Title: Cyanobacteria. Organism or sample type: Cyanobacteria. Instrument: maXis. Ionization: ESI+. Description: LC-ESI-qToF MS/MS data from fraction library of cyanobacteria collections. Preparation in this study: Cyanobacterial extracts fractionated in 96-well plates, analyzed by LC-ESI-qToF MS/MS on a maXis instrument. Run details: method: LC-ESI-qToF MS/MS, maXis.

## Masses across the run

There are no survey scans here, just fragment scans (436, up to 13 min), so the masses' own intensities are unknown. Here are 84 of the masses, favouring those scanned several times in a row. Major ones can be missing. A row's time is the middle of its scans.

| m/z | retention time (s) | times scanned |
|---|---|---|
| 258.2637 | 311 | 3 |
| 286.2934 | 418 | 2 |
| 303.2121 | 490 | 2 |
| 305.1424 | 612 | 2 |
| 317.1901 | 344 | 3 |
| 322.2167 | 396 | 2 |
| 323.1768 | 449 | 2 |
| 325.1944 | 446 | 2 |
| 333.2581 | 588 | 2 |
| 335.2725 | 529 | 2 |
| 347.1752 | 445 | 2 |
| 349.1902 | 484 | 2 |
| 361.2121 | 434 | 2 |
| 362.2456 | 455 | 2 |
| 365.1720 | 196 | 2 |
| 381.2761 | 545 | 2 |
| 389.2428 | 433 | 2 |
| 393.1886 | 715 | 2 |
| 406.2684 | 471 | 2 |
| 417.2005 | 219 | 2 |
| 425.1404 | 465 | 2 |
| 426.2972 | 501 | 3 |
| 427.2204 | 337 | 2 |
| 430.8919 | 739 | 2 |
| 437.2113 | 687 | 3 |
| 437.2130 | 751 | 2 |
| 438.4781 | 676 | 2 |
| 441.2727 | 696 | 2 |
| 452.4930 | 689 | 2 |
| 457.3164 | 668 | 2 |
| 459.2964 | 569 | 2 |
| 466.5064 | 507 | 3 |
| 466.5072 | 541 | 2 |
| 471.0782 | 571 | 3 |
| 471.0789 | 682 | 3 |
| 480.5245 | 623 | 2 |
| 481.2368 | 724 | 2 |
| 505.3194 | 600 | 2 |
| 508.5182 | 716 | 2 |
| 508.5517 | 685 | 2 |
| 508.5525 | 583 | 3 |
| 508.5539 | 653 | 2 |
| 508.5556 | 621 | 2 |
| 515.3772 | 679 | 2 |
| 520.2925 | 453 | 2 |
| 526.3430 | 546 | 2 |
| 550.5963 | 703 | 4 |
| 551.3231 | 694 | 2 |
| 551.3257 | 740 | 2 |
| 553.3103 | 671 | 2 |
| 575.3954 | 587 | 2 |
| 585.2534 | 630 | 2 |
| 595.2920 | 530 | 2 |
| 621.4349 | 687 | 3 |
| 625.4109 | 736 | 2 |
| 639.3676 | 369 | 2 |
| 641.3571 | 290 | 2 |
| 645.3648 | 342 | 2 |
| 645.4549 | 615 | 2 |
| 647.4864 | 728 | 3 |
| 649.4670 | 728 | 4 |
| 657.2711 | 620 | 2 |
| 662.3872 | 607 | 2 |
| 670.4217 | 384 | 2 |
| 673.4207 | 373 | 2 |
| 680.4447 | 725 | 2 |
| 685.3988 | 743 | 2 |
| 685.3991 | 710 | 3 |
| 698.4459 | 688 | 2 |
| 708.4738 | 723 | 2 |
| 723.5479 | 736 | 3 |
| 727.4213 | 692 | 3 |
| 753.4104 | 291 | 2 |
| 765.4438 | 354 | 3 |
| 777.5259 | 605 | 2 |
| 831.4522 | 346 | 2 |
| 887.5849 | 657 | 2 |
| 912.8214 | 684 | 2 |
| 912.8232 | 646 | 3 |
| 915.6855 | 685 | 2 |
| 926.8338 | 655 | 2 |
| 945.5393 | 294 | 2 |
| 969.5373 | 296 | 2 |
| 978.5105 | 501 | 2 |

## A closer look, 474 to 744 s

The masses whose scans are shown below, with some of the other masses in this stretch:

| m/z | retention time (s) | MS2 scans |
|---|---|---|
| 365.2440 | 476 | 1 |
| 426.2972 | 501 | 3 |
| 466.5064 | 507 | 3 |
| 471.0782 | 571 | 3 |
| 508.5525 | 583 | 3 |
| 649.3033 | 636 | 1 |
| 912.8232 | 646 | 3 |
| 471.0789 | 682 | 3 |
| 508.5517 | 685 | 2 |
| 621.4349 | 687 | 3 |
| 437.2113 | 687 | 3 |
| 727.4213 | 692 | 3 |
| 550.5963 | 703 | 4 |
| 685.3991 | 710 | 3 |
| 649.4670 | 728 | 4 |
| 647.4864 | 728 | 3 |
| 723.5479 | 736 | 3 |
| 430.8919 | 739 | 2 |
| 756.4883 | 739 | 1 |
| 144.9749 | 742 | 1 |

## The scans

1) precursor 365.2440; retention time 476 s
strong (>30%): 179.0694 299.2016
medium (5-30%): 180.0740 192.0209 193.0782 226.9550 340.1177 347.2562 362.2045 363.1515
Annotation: Tentative composition C20H33N2O4+.

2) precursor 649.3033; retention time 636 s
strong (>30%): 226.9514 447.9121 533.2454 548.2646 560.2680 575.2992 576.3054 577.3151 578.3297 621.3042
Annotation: Tentative composition C38H41N4O6+. Another ion of the same compound would help confirm this.

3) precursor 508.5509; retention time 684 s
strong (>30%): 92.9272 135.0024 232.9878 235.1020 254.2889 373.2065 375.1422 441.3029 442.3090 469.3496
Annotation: Tentative composition C34H70NO+. This scan alone may not settle the call.

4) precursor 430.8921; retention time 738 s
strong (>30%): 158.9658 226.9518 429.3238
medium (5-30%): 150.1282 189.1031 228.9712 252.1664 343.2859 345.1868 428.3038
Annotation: Reads as inorganic or metal-containing ion. This scan alone may not settle the call. Confidence 0.66.

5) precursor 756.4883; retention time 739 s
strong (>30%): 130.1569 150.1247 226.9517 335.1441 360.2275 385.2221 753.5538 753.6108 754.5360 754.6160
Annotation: Tentative composition C40H70NO12+.

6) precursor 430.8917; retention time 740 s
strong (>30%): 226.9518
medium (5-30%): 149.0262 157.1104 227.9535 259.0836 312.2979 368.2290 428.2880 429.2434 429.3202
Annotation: Reads as inorganic or metal-containing ion. This scan alone may not settle the call. Confidence 0.66.

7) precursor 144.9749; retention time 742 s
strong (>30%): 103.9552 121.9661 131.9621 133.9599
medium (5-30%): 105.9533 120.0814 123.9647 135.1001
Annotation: Reads as inorganic or metal-containing ion. Confidence 0.80.

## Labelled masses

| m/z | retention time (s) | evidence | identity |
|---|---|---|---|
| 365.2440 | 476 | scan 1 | tentatively C20H33N2O4+ |
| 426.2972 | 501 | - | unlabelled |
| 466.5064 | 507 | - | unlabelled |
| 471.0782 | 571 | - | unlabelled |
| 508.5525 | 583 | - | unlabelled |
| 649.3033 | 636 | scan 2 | tentatively C38H41N4O6+ |
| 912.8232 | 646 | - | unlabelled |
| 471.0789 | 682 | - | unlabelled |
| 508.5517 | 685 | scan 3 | tentatively C34H70NO+ |
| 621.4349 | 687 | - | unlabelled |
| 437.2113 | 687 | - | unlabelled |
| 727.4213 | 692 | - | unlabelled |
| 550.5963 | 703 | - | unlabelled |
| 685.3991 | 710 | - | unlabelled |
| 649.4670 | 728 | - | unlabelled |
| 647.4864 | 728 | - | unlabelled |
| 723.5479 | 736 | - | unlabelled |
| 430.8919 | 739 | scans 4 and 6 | probably an inorganic or metal-containing ion |
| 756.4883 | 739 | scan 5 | tentatively C40H70NO12+ |
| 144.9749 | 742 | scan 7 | probably an inorganic or metal-containing ion |